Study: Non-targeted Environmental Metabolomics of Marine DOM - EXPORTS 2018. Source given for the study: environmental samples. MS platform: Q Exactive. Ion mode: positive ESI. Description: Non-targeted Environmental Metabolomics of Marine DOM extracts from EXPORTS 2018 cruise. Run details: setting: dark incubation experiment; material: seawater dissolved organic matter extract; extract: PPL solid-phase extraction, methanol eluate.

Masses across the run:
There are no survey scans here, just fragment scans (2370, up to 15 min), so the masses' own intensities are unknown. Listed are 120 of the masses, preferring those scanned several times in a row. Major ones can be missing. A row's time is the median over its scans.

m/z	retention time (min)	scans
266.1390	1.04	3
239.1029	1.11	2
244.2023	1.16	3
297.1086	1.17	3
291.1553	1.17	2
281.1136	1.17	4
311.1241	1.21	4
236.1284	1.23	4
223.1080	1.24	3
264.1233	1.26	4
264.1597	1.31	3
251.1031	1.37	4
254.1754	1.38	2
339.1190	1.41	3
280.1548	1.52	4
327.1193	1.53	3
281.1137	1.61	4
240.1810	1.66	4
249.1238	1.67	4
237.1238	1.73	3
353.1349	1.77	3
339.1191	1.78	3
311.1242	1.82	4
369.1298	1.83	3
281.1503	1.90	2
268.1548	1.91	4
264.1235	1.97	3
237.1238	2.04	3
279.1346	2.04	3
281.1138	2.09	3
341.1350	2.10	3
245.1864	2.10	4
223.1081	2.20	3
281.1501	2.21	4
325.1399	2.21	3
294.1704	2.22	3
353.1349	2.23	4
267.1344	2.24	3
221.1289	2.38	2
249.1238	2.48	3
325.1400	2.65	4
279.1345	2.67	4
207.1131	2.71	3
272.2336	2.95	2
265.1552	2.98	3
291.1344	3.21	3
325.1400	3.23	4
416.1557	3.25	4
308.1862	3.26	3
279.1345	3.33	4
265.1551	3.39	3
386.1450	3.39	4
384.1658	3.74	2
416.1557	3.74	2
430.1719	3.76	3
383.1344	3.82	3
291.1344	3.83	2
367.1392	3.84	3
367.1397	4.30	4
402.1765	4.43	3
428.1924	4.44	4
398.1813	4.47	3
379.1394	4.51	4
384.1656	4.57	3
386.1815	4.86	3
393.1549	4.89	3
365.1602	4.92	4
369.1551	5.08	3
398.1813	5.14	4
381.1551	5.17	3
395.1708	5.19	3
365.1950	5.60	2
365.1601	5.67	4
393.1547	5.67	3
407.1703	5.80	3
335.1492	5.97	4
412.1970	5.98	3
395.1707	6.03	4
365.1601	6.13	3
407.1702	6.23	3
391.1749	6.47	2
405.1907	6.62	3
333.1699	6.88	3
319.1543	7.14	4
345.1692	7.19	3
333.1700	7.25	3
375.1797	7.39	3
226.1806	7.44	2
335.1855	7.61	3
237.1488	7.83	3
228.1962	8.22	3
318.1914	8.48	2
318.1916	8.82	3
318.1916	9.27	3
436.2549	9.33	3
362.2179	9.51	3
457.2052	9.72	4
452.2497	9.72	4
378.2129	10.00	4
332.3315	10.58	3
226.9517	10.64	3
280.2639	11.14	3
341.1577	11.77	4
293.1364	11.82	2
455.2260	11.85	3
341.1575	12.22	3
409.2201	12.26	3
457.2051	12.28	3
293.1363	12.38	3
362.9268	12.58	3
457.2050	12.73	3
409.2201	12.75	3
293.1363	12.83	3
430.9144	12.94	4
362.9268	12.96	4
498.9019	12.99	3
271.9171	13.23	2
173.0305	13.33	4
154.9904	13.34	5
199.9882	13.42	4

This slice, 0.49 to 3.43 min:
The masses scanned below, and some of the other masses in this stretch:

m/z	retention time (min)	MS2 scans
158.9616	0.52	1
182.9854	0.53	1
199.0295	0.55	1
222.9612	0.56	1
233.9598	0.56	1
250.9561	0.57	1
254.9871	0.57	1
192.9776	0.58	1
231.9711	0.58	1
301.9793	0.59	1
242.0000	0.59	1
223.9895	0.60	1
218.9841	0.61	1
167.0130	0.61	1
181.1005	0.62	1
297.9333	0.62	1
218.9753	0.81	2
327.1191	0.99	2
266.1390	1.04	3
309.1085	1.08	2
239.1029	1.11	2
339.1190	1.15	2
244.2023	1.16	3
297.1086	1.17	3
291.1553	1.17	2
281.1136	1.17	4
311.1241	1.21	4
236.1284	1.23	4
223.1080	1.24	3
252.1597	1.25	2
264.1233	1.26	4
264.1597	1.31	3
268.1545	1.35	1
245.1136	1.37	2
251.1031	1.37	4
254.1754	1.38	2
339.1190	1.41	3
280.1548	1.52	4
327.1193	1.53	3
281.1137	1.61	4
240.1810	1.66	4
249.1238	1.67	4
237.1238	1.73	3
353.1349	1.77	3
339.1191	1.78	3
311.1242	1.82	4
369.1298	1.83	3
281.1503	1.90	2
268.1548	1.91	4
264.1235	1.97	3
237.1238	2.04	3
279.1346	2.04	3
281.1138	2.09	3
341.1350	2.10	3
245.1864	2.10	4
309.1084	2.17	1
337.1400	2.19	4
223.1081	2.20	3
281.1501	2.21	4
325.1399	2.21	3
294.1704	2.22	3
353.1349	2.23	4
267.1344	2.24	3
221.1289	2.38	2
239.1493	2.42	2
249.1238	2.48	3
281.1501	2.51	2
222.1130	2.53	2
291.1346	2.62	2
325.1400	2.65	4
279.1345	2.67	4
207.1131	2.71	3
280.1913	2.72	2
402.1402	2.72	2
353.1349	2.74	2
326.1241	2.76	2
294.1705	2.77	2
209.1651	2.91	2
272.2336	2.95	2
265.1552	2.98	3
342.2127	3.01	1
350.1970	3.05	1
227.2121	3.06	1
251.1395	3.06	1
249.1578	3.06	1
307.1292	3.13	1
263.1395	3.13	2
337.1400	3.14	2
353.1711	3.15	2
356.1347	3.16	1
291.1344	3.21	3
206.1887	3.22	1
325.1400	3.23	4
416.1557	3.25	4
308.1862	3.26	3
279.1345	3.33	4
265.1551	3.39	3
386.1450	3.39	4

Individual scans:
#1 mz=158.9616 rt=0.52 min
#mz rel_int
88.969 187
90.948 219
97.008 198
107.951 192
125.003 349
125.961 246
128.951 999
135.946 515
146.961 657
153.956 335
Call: Reads as salt cluster ion.

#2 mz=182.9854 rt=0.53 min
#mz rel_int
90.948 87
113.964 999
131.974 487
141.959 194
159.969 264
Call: Reads as inorganic or metal-containing ion.

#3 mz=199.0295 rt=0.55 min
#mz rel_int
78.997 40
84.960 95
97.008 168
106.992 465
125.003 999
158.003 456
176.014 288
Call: Probably not a sample metabolite as such: calcium adduct ion, CaC8H7N4+. A better scan would help confirm this.

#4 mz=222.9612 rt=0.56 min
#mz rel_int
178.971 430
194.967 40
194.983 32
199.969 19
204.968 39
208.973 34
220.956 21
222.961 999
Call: Reads as inorganic or metal-containing ion.

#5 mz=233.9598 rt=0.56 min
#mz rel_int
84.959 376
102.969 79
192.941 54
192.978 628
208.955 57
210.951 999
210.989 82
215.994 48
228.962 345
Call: Reads as inorganic or metal-containing ion.

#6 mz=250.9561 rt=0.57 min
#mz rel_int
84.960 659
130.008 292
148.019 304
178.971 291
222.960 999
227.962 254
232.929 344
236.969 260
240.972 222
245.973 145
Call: Reads as inorganic or metal-containing ion.

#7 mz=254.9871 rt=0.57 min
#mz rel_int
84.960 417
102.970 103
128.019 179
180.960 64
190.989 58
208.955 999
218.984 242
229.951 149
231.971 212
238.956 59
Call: Reads as inorganic or metal-containing ion.

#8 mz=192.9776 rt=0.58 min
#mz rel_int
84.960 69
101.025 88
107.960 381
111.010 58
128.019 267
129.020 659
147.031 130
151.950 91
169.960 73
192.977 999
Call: Probably not a sample metabolite as such: calcium adduct ion, CaC3H4N3O3Na+. A better scan would help confirm this.

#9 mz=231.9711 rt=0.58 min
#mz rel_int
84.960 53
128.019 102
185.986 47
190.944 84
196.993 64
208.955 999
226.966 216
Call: Reads as inorganic or metal-containing ion.

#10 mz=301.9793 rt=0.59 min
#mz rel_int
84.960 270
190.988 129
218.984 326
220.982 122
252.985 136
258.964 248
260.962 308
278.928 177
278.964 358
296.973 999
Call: Reads as inorganic or metal-containing ion.

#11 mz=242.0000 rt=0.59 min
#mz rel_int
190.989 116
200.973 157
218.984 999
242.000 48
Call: Reads as inorganic or metal-containing ion.

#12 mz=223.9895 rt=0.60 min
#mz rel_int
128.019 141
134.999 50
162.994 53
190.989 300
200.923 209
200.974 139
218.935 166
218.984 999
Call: Reads as inorganic or metal-containing ion. A better scan would help confirm this.

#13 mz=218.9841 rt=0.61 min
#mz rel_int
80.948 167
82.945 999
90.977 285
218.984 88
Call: Reads as inorganic or metal-containing ion.

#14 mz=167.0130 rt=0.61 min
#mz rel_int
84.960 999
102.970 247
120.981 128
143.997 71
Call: Reads as inorganic or metal-containing ion.

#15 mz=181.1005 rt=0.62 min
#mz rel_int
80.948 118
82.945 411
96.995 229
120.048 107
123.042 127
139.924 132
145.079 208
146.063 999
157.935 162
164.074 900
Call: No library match. No formula scored well. Losses from the precursor: NH3 to 164.074, H2O + NH3 to 146.063, 2 H2O to 145.079.

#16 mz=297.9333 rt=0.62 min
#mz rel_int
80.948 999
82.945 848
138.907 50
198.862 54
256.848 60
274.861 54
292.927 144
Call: Reads as inorganic or metal-containing ion.

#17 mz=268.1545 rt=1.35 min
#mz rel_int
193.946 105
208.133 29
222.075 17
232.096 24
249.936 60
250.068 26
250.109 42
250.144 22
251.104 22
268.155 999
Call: Best ion formula, uncertain: C14H22NO4+. A better scan would help confirm this.

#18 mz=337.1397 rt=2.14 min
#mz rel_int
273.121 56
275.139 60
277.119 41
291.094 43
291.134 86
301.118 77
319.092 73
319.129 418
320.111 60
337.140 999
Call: C16H21N2O6+; most likely C16H20N2O6 as [M+H]+. No structure assigned.
Assigned peaks: 273.121 = C12H19NO6+• | 275.139 = C15H19N2O3+ | 277.119 = C14H17N2O4+ | 291.134 = C15H19N2O4+ | 319.129 = C16H19N2O5+ | 337.140 = precursor

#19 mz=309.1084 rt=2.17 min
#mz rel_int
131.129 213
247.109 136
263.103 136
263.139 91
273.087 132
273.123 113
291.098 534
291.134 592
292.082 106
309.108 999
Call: C14H17N2O6+; most likely C14H16N2O6 as [M+H]+. No structure assigned.
Assigned peaks: 247.109 = C13H15N2O3+ | 263.103 = C13H15N2O4+ | 273.087 = C14H13N2O4+ | 291.098 = C14H15N2O5+ | 292.082 = C14H14NO6+ | 309.108 = precursor
Candidates for C14H16N2O6 [M+H]+, with the chance of each: Indicaxanthin, O=C([O-])C1=CC(=CC=[N+]2CCCC2C(=O)O)CC(C(=O)O)N1: 10% | none of these: 90%

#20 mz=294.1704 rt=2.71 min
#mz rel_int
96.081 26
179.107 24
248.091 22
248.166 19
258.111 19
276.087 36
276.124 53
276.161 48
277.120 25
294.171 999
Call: Ion formula C16H24NO4+; adduct and structure open.
Assigned peaks: 96.081 = C6H10N+ | 179.107 = C11H15O2+ | 276.161 = C16H22NO3+ | 294.171 = precursor

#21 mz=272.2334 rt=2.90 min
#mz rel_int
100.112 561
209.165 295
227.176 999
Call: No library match. Ranked ion formulas (unconfirmed): C14H30N3O2+, score 0.86. If right, neutral C14H29N3O2, [M+H]+. Under C14H30N3O2+: fragments: 227.176 C12H23N2O2+, 209.165 C12H21N2O+, 100.112 C6H14N+. Losses from the precursor: C2H7N to 227.176.

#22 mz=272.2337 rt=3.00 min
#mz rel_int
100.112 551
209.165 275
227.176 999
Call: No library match. Ranked ion formulas (unconfirmed): C14H30N3O2+, score 0.83. If right, neutral C14H29N3O2, [M+H]+. Under C14H30N3O2+: fragments: 227.176 C12H23N2O2+, 209.165 C12H21N2O+, 100.112 C6H14N+. Losses from the precursor: C2H7N to 227.176.

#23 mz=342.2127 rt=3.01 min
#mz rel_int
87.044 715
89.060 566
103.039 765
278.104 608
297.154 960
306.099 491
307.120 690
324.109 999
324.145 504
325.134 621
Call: Ion formula C14H32NO8+; adduct and structure open. A better scan would help confirm this. Some main peaks are unassigned, so the spectrum may be mixed.

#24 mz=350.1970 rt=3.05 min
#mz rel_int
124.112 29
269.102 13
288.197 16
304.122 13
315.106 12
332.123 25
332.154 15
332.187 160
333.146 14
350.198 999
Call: Best ion formula, uncertain: C19H28NO5+.

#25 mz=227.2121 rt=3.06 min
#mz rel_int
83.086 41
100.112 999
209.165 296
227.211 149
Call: C13H27N2O+; most likely C13H26N2O as [M+H]+. No structure assigned.
Assigned peaks: 83.086 = C6H11+ | 100.112 = C6H14N+ | 227.211 = precursor

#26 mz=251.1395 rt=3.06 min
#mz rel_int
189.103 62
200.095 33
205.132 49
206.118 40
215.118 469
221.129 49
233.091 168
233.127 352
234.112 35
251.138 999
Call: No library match. No formula scored well. Losses from the precursor: CH2O to 221.129, 2 H2O to 215.118.

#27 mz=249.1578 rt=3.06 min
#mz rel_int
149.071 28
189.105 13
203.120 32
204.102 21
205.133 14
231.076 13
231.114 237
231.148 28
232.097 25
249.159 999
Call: Ion formula C12H22N2NaO2+; adduct and structure open. Another ion of the same compound would help confirm this.

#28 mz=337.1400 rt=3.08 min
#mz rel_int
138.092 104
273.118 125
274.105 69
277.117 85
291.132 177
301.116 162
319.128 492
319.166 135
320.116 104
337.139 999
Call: Ion formula C16H21N2O6+; adduct and structure open.

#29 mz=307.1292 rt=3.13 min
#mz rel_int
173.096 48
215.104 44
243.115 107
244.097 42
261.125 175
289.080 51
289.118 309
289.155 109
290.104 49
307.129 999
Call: Best ion formula, uncertain: C15H19N2O5+.
Assigned peaks: 173.096 = C12H13O+ | 215.104 = C9H15N2O4+ | 244.097 = C14H14NO3+ | 261.125 = C14H17N2O3+ | 289.118 = C15H17N2O4+ | 290.104 = C15H16NO5+ | 307.129 = precursor

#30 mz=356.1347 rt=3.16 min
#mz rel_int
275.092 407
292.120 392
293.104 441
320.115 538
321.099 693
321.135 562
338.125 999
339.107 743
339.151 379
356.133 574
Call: Best ion formula, uncertain: C16H22NO8+.
Assigned peaks: 275.092 = C15H15O5+ | 338.125 = C16H20NO7+ | 339.107 = C16H19O8+ | 356.133 = precursor

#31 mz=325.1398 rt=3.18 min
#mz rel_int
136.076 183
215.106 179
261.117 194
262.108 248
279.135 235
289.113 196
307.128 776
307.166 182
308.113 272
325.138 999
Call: Ion formula C15H21N2O6+; adduct and structure open.
Assigned peaks: 136.076 = C8H10NO+ | 215.106 = C14H15O2+ | 262.108 = C14H16NO4+ | 279.135 = C14H19N2O4+ | 308.113 = C15H18NO6+ | 325.138 = precursor

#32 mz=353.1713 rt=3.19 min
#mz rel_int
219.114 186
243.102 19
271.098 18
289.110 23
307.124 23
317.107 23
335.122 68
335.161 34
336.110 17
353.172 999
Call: Best ion formula, uncertain: C17H25N2O6+. Another ion of the same compound would help confirm this.
Assigned peaks: 219.114 = C12H15N2O2+ | 243.102 = C15H15O3+ | 271.098 = C16H15O4+ | 335.161 = C17H23N2O5+ | 353.172 = precursor

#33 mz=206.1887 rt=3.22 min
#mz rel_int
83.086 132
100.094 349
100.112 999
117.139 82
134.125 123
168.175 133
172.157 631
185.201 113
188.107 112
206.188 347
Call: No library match. No formula scored well. Low-mass fragments fit 168.175 C11H22N+, 100.112 C6H14N+, 83.086 C6H11+.

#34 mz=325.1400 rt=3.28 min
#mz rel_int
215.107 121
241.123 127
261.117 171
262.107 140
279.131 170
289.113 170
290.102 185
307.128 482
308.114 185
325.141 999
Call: Ion formula C15H21N2O6+; adduct and structure open. A better scan would help confirm this.
Assigned peaks: 215.107 = C14H15O2+ | 262.107 = C14H16NO4+ | 290.102 = C15H16NO5+ | 308.114 = C15H18NO6+ | 325.141 = precursor

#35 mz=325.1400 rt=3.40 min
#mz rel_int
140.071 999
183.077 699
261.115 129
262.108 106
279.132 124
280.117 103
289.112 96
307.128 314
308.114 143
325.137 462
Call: Ion formula C15H21N2O6+; adduct and structure open. A better scan would help confirm this.
Assigned peaks: 140.071 = C7H10NO2+ | 183.077 = C8H11N2O3+ | 262.108 = C14H16NO4+ | 280.117 = C14H18NO5+ | 308.114 = C15H18NO6+ | 325.137 = precursor

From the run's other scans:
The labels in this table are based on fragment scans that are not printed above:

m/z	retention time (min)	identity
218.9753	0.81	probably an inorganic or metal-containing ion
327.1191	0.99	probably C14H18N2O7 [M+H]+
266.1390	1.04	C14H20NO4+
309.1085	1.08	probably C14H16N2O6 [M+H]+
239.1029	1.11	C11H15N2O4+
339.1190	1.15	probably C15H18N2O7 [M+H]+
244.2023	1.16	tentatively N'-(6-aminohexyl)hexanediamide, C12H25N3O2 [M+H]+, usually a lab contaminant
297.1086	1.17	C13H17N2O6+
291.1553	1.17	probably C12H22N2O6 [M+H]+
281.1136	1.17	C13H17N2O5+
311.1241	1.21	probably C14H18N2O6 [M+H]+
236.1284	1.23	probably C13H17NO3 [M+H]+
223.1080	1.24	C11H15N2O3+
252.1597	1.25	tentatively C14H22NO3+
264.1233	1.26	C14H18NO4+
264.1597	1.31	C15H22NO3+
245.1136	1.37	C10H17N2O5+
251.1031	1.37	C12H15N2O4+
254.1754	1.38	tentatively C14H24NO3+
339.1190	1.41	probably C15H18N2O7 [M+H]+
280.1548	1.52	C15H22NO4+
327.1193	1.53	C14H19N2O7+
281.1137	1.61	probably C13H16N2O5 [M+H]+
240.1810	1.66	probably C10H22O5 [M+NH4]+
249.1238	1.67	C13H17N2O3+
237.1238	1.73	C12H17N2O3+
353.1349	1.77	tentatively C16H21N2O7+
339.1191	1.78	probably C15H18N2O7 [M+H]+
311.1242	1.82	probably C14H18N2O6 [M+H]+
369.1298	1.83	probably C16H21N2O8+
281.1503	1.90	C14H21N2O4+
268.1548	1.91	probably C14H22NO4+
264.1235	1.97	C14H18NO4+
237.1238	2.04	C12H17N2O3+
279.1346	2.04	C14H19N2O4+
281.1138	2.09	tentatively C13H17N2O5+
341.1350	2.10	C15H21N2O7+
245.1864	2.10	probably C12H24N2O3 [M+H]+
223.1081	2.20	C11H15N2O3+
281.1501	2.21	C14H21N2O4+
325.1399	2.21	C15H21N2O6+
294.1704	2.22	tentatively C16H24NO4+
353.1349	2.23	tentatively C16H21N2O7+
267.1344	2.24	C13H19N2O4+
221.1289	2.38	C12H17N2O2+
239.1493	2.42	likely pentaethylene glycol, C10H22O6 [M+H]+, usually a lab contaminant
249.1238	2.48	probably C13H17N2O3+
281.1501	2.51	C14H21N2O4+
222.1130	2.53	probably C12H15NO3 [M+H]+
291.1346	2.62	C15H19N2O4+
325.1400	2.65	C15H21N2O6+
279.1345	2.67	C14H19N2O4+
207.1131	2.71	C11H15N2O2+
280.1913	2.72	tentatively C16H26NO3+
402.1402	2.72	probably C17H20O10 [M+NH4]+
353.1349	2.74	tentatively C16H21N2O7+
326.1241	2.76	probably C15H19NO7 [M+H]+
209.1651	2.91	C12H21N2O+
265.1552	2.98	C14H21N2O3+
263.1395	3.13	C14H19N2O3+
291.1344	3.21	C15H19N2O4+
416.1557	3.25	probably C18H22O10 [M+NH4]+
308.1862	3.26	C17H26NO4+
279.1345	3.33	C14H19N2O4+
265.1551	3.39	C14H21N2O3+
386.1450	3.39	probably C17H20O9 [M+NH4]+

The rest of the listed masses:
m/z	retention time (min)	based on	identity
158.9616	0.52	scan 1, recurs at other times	probably a salt cluster ion (perhaps background, or a peak's tail)
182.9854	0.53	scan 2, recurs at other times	probably an inorganic or metal-containing ion (perhaps background, or a peak's tail)
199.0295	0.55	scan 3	probably a calcium adduct ion
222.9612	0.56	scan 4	probably an inorganic or metal-containing ion
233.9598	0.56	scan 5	probably an inorganic or metal-containing ion
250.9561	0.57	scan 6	probably an inorganic or metal-containing ion
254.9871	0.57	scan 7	probably an inorganic or metal-containing ion
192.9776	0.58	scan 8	probably a calcium adduct ion
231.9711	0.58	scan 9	probably an inorganic or metal-containing ion
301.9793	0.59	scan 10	probably an inorganic or metal-containing ion
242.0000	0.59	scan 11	probably an inorganic or metal-containing ion
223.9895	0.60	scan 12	probably an inorganic or metal-containing ion
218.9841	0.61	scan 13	probably an inorganic or metal-containing ion
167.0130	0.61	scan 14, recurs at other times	probably an inorganic or metal-containing ion (perhaps background, or a peak's tail)
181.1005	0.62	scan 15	unlabelled
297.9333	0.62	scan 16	probably an inorganic or metal-containing ion
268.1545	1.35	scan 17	tentatively C14H22NO4+
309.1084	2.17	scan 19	probably C14H16N2O6 [M+H]+
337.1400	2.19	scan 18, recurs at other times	probably C16H20N2O6 [M+H]+ (perhaps background, or a peak's tail)
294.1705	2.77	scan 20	C16H24NO4+
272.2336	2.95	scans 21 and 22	unlabelled
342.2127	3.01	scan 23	probably C14H32NO8+ (the spectrum may be mixed)
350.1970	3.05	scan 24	tentatively C19H28NO5+
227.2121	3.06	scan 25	probably C13H26N2O [M+H]+
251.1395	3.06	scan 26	unlabelled
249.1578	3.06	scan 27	probably C12H22N2NaO2+
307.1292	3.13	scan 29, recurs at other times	tentatively C15H19N2O5+ (perhaps background, or a peak's tail)
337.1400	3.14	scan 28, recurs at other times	probably C16H21N2O6+ (perhaps background, or a peak's tail)
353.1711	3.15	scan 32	tentatively C17H25N2O6+
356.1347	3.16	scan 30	tentatively C16H22NO8+
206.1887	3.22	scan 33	unlabelled
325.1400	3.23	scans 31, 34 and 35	C15H21N2O6+